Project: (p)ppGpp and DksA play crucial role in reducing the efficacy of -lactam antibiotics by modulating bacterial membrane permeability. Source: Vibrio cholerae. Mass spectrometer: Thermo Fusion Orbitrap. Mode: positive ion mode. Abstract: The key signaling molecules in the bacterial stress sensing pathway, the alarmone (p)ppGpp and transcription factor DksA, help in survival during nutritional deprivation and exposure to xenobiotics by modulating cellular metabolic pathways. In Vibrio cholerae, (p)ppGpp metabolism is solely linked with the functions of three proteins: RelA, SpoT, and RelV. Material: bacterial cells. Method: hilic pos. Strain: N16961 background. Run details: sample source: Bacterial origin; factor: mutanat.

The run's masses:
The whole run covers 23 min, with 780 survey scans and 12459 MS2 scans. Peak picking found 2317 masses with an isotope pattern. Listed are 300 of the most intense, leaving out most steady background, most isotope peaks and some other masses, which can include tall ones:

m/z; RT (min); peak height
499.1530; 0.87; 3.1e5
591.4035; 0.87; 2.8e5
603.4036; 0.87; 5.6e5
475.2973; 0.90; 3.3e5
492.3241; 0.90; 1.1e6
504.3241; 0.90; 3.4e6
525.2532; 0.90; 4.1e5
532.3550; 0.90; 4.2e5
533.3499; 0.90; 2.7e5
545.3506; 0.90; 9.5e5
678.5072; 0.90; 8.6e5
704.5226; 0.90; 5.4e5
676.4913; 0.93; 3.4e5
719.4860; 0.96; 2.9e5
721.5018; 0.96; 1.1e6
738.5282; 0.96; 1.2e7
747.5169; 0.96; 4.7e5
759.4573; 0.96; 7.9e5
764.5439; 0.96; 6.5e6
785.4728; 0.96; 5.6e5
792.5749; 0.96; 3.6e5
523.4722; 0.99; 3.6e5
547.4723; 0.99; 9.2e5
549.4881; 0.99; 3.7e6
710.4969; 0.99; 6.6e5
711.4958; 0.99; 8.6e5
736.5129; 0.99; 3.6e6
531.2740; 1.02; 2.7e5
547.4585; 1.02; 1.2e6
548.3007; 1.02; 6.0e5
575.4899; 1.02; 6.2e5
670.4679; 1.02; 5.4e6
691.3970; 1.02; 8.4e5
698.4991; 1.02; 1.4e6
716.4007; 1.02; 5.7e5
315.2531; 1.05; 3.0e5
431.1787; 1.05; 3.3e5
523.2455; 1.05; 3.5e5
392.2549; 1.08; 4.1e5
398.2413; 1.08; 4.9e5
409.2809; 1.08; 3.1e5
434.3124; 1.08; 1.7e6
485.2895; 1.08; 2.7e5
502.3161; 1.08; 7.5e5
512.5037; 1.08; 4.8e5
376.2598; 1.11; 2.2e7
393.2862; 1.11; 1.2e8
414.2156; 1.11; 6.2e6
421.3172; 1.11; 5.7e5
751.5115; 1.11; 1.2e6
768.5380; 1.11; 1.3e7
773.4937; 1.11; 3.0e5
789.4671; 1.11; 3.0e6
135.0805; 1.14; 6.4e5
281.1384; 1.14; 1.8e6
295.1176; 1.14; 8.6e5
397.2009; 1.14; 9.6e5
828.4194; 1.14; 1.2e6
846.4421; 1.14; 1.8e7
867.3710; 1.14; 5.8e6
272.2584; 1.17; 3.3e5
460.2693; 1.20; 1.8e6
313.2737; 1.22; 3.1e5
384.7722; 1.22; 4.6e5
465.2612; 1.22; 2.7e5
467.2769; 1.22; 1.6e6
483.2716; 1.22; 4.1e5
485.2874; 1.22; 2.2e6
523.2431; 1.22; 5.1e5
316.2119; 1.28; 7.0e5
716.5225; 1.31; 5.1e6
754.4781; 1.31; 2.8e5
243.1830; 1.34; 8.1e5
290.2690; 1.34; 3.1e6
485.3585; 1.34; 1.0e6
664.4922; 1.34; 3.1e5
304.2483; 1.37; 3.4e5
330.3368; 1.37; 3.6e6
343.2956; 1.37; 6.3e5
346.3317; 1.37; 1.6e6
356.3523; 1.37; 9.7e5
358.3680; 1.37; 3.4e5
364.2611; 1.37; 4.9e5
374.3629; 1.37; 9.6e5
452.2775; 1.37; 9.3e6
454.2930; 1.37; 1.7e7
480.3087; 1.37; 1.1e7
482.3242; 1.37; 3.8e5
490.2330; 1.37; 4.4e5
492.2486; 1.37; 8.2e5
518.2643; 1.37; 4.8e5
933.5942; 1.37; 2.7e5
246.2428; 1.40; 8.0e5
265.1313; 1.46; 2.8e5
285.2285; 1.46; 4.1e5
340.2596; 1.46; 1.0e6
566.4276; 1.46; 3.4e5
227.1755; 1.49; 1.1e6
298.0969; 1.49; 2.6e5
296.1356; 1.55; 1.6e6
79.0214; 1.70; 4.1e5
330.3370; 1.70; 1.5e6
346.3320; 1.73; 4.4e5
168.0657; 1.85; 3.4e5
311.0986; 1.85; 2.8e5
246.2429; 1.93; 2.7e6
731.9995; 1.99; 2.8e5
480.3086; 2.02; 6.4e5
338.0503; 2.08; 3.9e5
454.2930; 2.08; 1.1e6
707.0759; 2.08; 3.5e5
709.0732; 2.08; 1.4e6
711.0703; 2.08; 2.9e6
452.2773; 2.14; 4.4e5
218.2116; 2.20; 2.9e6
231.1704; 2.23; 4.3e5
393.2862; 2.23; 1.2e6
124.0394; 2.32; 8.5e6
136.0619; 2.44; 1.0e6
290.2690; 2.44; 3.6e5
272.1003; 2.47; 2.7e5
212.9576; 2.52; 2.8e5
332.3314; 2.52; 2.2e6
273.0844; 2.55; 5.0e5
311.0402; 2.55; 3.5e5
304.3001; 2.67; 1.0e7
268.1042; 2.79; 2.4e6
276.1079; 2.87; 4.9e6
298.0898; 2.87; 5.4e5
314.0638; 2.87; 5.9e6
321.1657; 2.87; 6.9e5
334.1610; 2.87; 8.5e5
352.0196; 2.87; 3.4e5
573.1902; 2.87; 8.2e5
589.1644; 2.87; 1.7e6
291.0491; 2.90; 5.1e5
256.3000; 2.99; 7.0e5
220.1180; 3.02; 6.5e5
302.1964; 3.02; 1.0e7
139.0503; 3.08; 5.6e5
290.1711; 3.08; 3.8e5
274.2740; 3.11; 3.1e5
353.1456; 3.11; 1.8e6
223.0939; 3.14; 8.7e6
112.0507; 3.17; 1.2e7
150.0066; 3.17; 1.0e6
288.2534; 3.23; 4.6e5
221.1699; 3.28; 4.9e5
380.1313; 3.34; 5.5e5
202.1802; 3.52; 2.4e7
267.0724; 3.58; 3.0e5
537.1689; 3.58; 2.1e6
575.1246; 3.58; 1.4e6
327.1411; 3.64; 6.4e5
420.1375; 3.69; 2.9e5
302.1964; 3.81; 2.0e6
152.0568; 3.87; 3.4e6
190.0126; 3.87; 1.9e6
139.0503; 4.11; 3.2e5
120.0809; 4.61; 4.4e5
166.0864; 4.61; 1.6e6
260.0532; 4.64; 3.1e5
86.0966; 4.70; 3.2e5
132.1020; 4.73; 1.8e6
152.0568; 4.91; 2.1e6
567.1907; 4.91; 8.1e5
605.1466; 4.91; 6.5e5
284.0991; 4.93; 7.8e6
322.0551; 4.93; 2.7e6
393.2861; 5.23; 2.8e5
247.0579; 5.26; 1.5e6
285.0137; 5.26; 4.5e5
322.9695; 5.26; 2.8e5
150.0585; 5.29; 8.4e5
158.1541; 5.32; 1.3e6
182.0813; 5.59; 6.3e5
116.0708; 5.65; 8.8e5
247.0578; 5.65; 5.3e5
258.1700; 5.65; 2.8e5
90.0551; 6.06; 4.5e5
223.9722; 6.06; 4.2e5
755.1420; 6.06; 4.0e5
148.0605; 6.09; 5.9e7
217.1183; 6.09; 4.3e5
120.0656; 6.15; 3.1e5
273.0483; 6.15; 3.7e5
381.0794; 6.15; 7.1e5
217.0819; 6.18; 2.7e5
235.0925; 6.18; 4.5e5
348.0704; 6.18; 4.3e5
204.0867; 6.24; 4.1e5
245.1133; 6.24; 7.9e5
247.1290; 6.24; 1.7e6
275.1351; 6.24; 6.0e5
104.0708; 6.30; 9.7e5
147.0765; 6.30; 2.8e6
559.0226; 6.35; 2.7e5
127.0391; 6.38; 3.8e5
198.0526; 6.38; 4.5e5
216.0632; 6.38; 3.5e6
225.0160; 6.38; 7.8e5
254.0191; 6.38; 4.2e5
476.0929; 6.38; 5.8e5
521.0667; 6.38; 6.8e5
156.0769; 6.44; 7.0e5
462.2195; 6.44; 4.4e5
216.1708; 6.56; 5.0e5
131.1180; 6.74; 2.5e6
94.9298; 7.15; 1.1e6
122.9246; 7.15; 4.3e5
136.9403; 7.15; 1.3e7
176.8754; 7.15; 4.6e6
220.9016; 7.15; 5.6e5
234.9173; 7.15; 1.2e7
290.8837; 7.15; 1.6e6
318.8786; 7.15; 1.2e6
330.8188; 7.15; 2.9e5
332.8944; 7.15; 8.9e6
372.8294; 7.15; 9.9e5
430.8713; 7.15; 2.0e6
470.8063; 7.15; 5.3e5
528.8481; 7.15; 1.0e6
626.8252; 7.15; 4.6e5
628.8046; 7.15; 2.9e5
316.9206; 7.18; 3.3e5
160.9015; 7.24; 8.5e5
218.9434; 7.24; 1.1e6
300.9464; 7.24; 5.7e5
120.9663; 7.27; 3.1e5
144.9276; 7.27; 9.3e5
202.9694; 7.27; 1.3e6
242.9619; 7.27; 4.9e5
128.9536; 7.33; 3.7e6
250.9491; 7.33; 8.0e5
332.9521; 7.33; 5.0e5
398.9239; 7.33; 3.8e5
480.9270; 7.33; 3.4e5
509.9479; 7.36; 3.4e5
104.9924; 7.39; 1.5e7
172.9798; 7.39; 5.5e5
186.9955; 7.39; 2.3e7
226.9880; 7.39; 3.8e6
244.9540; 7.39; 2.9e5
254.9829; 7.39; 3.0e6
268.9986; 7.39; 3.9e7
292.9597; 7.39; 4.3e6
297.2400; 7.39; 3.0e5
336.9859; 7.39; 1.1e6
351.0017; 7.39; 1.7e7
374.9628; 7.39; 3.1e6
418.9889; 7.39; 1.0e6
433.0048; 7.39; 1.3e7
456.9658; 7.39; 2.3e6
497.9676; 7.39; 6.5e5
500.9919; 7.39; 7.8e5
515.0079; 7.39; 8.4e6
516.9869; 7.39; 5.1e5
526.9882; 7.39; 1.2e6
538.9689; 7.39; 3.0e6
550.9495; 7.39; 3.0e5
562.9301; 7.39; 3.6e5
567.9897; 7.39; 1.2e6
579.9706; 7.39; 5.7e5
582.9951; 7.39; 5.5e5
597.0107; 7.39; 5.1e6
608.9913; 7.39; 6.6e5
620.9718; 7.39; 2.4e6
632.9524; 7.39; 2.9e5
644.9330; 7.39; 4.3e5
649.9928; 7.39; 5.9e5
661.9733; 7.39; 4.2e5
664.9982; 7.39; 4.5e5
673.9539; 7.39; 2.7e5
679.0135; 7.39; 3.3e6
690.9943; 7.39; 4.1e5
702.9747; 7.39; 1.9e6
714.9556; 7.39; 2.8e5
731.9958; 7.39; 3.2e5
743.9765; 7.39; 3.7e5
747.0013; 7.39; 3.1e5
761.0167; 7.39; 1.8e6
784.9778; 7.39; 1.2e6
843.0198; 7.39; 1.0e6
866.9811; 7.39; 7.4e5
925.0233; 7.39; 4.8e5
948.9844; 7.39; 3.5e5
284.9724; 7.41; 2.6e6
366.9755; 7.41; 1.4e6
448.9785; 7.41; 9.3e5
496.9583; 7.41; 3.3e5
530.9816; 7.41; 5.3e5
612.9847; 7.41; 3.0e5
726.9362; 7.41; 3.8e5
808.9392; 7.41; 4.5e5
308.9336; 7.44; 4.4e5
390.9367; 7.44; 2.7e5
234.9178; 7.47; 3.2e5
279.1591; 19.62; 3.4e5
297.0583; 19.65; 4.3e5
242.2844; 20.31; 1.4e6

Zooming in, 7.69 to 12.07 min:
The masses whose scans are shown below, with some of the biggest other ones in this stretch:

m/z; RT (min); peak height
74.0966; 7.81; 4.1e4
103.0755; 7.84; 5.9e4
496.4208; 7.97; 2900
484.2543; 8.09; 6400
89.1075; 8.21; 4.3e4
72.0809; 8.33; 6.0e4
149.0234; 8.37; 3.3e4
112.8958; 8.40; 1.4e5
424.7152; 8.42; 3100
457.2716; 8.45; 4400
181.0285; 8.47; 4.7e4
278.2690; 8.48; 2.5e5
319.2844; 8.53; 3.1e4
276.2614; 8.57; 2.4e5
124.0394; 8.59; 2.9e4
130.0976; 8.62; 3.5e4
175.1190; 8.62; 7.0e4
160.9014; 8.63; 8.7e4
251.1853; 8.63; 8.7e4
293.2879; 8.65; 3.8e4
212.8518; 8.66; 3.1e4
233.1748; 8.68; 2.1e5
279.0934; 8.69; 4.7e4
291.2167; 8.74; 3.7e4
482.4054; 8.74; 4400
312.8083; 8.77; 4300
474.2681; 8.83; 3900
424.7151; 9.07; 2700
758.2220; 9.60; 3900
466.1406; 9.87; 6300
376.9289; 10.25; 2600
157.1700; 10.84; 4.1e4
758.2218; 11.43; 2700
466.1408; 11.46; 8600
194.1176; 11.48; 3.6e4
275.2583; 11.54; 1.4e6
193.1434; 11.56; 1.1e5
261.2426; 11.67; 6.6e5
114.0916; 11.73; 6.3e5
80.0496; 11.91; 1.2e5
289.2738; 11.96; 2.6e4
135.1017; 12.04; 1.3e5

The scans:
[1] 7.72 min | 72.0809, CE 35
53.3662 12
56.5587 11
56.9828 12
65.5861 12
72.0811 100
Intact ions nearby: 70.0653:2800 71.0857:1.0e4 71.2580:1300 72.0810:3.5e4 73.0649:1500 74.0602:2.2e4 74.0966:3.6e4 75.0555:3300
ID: The ion is C4H10N+. A better scan would help confirm this.

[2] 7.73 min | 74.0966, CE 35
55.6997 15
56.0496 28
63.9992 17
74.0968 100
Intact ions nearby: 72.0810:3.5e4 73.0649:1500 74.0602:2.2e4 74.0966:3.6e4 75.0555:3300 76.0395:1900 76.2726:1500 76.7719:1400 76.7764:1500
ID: The ion is C4H12N+. A better scan would help confirm this.

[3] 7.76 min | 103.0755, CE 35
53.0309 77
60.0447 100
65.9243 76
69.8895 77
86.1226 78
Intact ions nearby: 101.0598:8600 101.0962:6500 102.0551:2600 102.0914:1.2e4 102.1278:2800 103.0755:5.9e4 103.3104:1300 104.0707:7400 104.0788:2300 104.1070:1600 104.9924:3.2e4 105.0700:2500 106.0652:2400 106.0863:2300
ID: Likely formula C5H10O2 ([M+H]+, ion C5H11O2+). Some main peaks are unassigned, so the spectrum may be mixed.

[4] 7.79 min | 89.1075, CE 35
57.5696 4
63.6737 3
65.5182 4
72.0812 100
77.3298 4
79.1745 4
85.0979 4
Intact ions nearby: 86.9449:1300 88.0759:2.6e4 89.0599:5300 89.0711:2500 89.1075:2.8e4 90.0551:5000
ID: Likely Putrescine, NCCCCN (C4H12N2, [M+H]+). Likely class: Organonitrogen compounds. A better scan would help confirm this.
Ranked candidates for C4H12N2 [M+H]+: 0.89 Putrescine, NCCCCN | 0.11 not listed
Fragment ions: 72.0812 C4H10N+ (loss of NH3)

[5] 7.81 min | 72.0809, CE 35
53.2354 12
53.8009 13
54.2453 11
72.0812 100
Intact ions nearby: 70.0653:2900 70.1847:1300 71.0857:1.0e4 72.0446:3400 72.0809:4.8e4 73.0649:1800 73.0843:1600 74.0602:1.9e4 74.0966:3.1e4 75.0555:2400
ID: The ion is C4H10N+. A better scan would help confirm this.

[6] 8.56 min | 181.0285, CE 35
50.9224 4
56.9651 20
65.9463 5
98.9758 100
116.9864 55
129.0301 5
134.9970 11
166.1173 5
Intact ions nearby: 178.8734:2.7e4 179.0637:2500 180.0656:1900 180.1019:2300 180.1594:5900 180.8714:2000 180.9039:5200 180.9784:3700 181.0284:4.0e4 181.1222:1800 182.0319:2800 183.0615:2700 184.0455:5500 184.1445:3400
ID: Reads as inorganic or metal-containing ion.

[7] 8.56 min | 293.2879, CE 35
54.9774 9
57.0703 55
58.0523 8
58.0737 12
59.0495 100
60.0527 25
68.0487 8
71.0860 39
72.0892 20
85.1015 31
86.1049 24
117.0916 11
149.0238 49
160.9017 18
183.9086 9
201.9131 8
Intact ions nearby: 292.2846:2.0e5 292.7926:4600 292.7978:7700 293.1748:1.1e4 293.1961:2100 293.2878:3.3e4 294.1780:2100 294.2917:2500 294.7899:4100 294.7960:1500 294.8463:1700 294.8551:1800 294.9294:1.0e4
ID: Likely formula C16H34O3 ([M+NH4]+, ion C16H38NO3+). What was isolated is the M+1 isotope of that ion.

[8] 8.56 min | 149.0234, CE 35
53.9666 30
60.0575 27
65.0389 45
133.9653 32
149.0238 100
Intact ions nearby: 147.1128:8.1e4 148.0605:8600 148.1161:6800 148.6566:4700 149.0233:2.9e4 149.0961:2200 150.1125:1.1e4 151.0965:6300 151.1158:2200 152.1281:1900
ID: The ion is C8H5O3+. May be an in-source fragment.

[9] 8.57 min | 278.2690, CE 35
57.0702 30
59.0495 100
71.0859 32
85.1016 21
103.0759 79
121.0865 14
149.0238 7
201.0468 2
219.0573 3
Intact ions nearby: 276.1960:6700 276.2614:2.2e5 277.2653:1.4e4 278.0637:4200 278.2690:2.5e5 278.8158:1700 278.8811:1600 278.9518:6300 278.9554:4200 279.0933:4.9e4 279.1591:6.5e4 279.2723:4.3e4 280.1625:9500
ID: Tentatively 1-[2-(2-methoxyethoxy)ethoxy]decane, CCCCCCCCCCOCCOCCOC or a related isomer (C15H32O3, [M+NH4]+). Likely class: Organooxygen compounds.
Fragment ions: 57.0702 C4H9+ | 59.0495 C3H7O+ | 71.0859 C5H11+ | 85.1016 C6H13+ | 103.0759 C5H11O2+ | 121.0865 C5H13O3+

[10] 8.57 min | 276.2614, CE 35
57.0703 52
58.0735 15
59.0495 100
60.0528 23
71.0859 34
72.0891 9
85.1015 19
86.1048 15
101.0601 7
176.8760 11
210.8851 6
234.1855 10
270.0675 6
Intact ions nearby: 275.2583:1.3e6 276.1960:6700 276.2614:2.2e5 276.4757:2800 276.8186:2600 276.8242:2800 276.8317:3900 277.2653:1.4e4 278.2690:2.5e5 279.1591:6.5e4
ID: Likely formula C16H34O3 ([M+H]+, ion C16H35O3+). What was isolated is the M+1 isotope of that ion.

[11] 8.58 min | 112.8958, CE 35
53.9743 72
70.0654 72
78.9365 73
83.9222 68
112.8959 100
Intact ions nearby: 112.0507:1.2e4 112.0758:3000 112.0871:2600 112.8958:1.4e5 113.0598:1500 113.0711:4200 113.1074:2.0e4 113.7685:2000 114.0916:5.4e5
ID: Reads as inorganic or metal-containing ion.

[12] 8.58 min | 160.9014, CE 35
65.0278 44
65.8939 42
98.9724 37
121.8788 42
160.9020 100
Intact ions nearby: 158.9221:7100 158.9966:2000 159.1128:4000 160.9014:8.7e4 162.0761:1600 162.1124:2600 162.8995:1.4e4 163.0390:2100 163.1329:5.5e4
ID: Reads as inorganic or metal-containing ion.

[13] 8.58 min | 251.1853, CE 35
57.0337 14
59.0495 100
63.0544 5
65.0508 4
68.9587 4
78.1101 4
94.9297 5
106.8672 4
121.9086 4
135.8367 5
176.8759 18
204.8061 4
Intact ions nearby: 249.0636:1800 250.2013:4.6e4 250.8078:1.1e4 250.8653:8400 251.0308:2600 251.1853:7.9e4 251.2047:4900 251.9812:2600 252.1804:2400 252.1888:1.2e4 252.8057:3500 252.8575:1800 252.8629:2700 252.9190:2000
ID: Tentatively Tetrapropylene glycol, CC(O)COC(C)COC(C)COC(C)CO (C12H26O5, [M+H]+). A better scan would help confirm this.
Ranked candidates for C12H26O5 [M+H]+: 0.61 Tetrapropylene glycol, CC(O)COC(C)COC(C)COC(C)CO | 0.06 CC(O)COC(C)COCC(C)OCC(C)O | 0.03 CCC(O)OC(C)COCC(C)OC(O)CC | 0.30 not listed
Fragment ions: 57.0337 C3H5O+ | 59.0495 C3H7O+

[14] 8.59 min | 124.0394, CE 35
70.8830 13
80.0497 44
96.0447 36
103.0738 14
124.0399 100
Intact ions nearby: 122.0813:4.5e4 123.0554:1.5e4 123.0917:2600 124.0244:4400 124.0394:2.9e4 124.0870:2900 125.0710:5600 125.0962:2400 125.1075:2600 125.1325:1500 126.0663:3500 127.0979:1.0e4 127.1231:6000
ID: Likely nicotinic acid, O=C(O)c1cccnc1 or a close isomer (C6H5NO2, [M+H]+). Likely class: Pyridines and derivatives.
Ranked candidates for C6H5NO2 [M+H]+: 0.48 nicotinic acid, O=C(O)c1cccnc1 | 0.21 Isonicotinic acid, O=C(O)c1ccncc1 | 0.31 not listed
Fragment ions: 80.0497 C5H6N+ (loss of CO2) | 96.0447 C5H6NO+ (loss of CO) | 124.0399 C6H6NO2+ precursor

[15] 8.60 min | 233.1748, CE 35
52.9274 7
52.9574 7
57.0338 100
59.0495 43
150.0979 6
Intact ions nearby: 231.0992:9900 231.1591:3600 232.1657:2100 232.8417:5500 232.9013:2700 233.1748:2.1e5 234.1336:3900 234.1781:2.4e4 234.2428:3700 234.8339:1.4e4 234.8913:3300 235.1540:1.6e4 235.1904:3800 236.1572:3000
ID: Ion formula probably C12H25O4+.
Fragment ions: 57.0338 C3H5O+ | 59.0495 C3H7O+

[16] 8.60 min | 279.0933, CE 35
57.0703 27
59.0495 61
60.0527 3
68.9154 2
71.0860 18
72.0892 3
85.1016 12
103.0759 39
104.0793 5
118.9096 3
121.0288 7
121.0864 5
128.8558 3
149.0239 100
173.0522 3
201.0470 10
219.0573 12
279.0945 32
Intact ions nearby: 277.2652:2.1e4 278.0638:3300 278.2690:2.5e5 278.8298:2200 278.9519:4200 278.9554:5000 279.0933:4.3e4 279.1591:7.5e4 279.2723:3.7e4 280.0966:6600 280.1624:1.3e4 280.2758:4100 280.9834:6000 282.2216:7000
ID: Ion formula probably C18H16OP+. The spectrum may be mixed.

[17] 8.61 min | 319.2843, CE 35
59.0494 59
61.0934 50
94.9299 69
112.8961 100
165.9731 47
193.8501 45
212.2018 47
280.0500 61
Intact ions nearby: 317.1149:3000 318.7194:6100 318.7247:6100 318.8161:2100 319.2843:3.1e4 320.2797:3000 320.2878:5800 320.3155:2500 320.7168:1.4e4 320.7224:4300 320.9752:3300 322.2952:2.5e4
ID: Ion formula probably C18H39O4+. Another ion of the same compound would help confirm this. Some main peaks are unassigned, so the spectrum may be mixed.

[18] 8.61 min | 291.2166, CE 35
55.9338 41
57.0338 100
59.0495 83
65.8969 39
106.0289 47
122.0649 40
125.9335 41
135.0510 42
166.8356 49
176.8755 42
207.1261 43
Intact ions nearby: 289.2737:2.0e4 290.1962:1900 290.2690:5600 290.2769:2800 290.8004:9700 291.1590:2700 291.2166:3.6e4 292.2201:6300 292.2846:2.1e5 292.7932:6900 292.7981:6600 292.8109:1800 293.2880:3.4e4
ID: Ion formula probably C15H31O5+. Some main peaks are unassigned, so the spectrum may be mixed.

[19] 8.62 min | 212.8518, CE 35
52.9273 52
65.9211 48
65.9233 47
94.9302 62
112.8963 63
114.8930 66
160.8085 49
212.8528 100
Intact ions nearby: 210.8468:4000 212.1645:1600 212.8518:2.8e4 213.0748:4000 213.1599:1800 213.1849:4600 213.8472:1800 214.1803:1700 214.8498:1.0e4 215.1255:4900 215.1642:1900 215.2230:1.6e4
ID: Reads as inorganic or metal-containing ion.

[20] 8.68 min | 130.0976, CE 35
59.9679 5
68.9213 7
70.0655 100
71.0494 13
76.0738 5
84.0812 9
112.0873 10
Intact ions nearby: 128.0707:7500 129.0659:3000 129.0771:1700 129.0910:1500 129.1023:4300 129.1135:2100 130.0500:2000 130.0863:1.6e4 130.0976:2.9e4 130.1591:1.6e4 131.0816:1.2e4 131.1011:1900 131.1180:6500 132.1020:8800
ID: Likely formula C5H11N3O ([M+H]+, ion C5H12N3O+). The spectrum may be mixed.
Ranked candidates for C5H11N3O [M+H]+: 0.30 4-guanidinobutanal, N=C(N)NCCCC=O | 0.15 2-hydroxypyrrolidine-1-carboximidamide, N=C(N)N1CCCC1O | 0.55 not listed
Fragment ions: 70.0655 C4H8N+ (loss of CH4N2O) | 71.0494 C4H7O+ (loss of CH5N3) | 112.0873 C5H10N3+ (loss of H2O)

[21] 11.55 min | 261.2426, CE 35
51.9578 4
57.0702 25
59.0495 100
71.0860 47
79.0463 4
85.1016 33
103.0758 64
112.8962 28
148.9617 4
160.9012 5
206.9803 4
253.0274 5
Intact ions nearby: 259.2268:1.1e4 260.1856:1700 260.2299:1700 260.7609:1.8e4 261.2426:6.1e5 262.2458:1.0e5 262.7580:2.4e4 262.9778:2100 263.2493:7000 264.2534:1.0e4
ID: Likely formula C15H32O3 ([M+H]+, ion C15H33O3+). Likely class: Organooxygen compounds.
Ranked candidates for C15H32O3 [M+H]+: 0.45 1-[2-(2-methoxyethoxy)ethoxy]decane, CCCCCCCCCCOCCOCCOC | 0.55 not listed
Fragment ions: 57.0702 C4H9+ | 59.0495 C3H7O+ | 71.0860 C5H11+ | 85.1016 C6H13+ | 103.0758 C5H11O2+

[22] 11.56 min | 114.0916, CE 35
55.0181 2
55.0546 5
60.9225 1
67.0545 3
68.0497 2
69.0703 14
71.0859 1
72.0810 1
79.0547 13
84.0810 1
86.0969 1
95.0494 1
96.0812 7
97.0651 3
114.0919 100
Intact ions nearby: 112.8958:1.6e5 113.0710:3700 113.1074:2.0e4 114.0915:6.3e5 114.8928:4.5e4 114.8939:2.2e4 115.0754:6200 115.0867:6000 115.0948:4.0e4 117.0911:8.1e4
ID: The ion is C6H12NO+.
Fragment ions: 55.0181 C3H3O+ (loss of C3H9N) | 55.0546 C4H7+ (loss of C2H5NO) | 67.0545 C5H7+ (loss of CH5NO) | 68.0497 C4H6N+ (loss of C2H6O) | 69.0703 C5H9+ (loss of CH3NO) | 71.0859 C5H11+ (loss of HNCO) | 72.0810 C4H10N+ (loss of C2H2O) | 79.0547 C6H7+ (loss of H2O + NH3) | 84.0810 C5H10N+ (loss of CH2O) | 86.0969 C5H12N+ (loss of CO) | 96.0812 C6H10N+ (loss of H2O) | 97.0651 C6H9O+ (loss of NH3) | 114.0919 C6H12NO+ precursor

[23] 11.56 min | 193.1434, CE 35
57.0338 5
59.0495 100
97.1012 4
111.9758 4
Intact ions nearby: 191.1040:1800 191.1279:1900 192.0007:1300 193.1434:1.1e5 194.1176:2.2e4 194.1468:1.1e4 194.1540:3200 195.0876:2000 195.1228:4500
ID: Likely formula C9H20O4 ([M+H]+, ion C9H21O4+). Likely class: Organooxygen compounds.
Ranked candidates for C9H20O4 [M+H]+: 0.12 2-[2-(2-hydroxypropoxy)propoxy]propan-1-ol, CC(O)COC(C)COC(C)CO | 0.07 3-[3-(3-hydroxypropoxy)propoxy]propan-1-ol, OCCCOCCCOCCCO | 0.03 1-[2-(2-hydroxypropoxy)propoxy]propan-2-ol, CC(O)COCC(C)OCC(C)O | 0.78 not listed
Fragment ions: 57.0338 C3H5O+ | 59.0495 C3H7O+

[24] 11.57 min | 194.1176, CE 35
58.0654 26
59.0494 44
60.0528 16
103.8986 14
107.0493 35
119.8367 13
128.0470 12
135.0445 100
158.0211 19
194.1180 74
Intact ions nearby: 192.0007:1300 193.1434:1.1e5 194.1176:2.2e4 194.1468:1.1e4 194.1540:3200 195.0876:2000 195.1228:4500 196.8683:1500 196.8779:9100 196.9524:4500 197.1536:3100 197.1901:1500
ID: The ion is C11H16NO2+.
Ranked candidates for C11H16NO2 [M]+: 0.33 (4-carboxyphenyl)methyl-trimethylazanium, C[N+](C)(C)Cc1ccc(C(=O)O)cc1 | 0.67 not listed
Fragment ions: 58.0654 C3H8N+ | 59.0494 C3H7O+ | 107.0493 C7H7O+ (loss of C4H9NO) | 135.0445 C8H7O2+ (loss of C3H9N) | 194.1180 C11H16NO2+ precursor

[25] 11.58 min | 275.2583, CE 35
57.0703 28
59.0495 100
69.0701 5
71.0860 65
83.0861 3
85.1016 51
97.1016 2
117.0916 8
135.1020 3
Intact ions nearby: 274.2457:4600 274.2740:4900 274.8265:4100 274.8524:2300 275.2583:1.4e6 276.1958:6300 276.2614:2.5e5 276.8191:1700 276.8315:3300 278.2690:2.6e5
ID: Likely formula C16H34O3 ([M+H]+, ion C16H35O3+).
Ranked candidates for C16H34O3 [M+H]+: 0.11 1-(1-decoxypropan-2-yloxy)propan-2-ol, CCCCCCCCCCOCC(C)OCC(C)O | 0.08 CC(C)CCCC(C)CCOCC(C)OCC(C)O (in silico) | 0.81 not listed
Fragment ions: 57.0703 C4H9+ | 59.0495 C3H7O+ | 69.0701 C5H9+ | 71.0860 C5H11+ | 85.1016 C6H13+ | 117.0916 C6H13O2+

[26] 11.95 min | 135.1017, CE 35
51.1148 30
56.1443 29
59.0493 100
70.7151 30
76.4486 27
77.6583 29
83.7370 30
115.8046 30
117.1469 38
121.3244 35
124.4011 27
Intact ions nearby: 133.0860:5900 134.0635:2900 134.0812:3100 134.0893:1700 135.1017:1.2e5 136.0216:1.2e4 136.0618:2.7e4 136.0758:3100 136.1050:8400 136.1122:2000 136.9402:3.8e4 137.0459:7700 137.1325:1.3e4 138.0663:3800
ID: The ion is C6H15O3+. A better scan would help confirm this. Some main peaks are unassigned, so the spectrum may be mixed.

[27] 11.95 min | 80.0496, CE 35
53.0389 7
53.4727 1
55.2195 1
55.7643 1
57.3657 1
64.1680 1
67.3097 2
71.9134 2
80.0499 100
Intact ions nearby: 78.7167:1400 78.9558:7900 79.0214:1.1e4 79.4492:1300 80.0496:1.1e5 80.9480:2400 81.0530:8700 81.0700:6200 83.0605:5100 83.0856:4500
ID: The ion is C5H6N+. A better scan would help confirm this.

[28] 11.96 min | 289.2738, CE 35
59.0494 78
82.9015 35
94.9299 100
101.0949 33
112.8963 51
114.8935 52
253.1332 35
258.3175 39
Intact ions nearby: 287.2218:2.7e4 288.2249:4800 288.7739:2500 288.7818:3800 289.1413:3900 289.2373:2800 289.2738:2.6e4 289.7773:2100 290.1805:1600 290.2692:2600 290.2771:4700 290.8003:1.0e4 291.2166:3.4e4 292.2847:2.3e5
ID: Ion formula probably C17H37O3+. A better scan would help confirm this. Some main peaks are unassigned, so the spectrum may be mixed.

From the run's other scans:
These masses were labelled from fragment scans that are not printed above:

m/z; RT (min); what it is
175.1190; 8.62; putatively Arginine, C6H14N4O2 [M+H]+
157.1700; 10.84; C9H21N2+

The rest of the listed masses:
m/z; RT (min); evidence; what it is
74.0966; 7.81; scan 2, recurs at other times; probably C4H12N+ (perhaps background, or a peak's tail)
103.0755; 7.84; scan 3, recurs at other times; probably C5H10O2 [M+H]+ (the spectrum may be mixed) (perhaps background, or a peak's tail)
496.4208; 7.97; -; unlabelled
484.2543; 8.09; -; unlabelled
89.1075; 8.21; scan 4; likely Putrescine, C4H12N2 [M+H]+
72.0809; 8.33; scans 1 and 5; probably C4H10N+
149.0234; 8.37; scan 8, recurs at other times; probably C8H5O3+ (perhaps background, or a peak's tail)
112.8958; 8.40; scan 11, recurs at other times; probably an inorganic or metal-containing ion (perhaps background, or a peak's tail)
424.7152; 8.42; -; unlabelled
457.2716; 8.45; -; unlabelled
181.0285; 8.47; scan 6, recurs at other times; probably an inorganic or metal-containing ion (perhaps background, or a peak's tail)
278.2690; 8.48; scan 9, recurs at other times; tentatively 1-[2-(2-methoxyethoxy)ethoxy]decane or an isomer, C15H32O3 [M+NH4]+, usually a lab contaminant (perhaps background, or a peak's tail)
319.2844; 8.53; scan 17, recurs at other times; tentatively C18H39O4+ (the spectrum may be mixed) (perhaps background, or a peak's tail)
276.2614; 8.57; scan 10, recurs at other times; perhaps an isotope peak of C16H35O3+ (perhaps background, or a peak's tail)
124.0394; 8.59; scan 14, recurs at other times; likely nicotinic acid or an isomer, C6H5NO2 [M+H]+ (perhaps background, or a peak's tail)
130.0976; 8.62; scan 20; probably C5H11N3O [M+H]+ (the spectrum may be mixed)
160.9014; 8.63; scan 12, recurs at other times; probably an inorganic or metal-containing ion (perhaps background, or a peak's tail)
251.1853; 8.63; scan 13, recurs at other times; tentatively Tetrapropylene glycol, C12H26O5 [M+H]+, usually a lab contaminant (perhaps background, or a peak's tail)
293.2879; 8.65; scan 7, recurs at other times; perhaps an isotope peak of C16H38NO3+ (perhaps background, or a peak's tail)
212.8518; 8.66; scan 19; probably an inorganic or metal-containing ion
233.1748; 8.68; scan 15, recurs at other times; tentatively C12H25O4+ (perhaps background, or a peak's tail)
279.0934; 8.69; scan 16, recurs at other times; tentatively C18H16OP+ (the spectrum may be mixed) (perhaps background, or a peak's tail)
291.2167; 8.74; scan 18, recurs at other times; tentatively C15H31O5+ (the spectrum may be mixed) (perhaps background, or a peak's tail)
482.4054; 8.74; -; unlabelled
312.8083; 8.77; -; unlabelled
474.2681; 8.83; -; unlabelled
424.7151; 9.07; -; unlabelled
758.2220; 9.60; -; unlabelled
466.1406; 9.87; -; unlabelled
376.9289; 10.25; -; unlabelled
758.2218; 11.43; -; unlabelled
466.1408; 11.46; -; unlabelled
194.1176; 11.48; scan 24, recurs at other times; C11H16NO2+ (perhaps background, or a peak's tail)
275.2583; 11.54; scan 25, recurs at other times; probably C16H34O3 [M+H]+ (perhaps background, or a peak's tail)
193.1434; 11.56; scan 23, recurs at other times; probably C9H20O4 [M+H]+ (perhaps background, or a peak's tail)
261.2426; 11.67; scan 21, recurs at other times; probably C15H32O3 [M+H]+ (perhaps background, or a peak's tail)
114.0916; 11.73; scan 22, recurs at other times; C6H12NO+ (perhaps background, or a peak's tail)
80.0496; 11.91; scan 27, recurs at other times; probably C5H6N+ (perhaps background, or a peak's tail)
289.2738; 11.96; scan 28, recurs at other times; tentatively C17H37O3+ (the spectrum may be mixed) (perhaps background, or a peak's tail)
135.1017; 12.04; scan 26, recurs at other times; probably C6H15O3+ (the spectrum may be mixed) (perhaps background, or a peak's tail)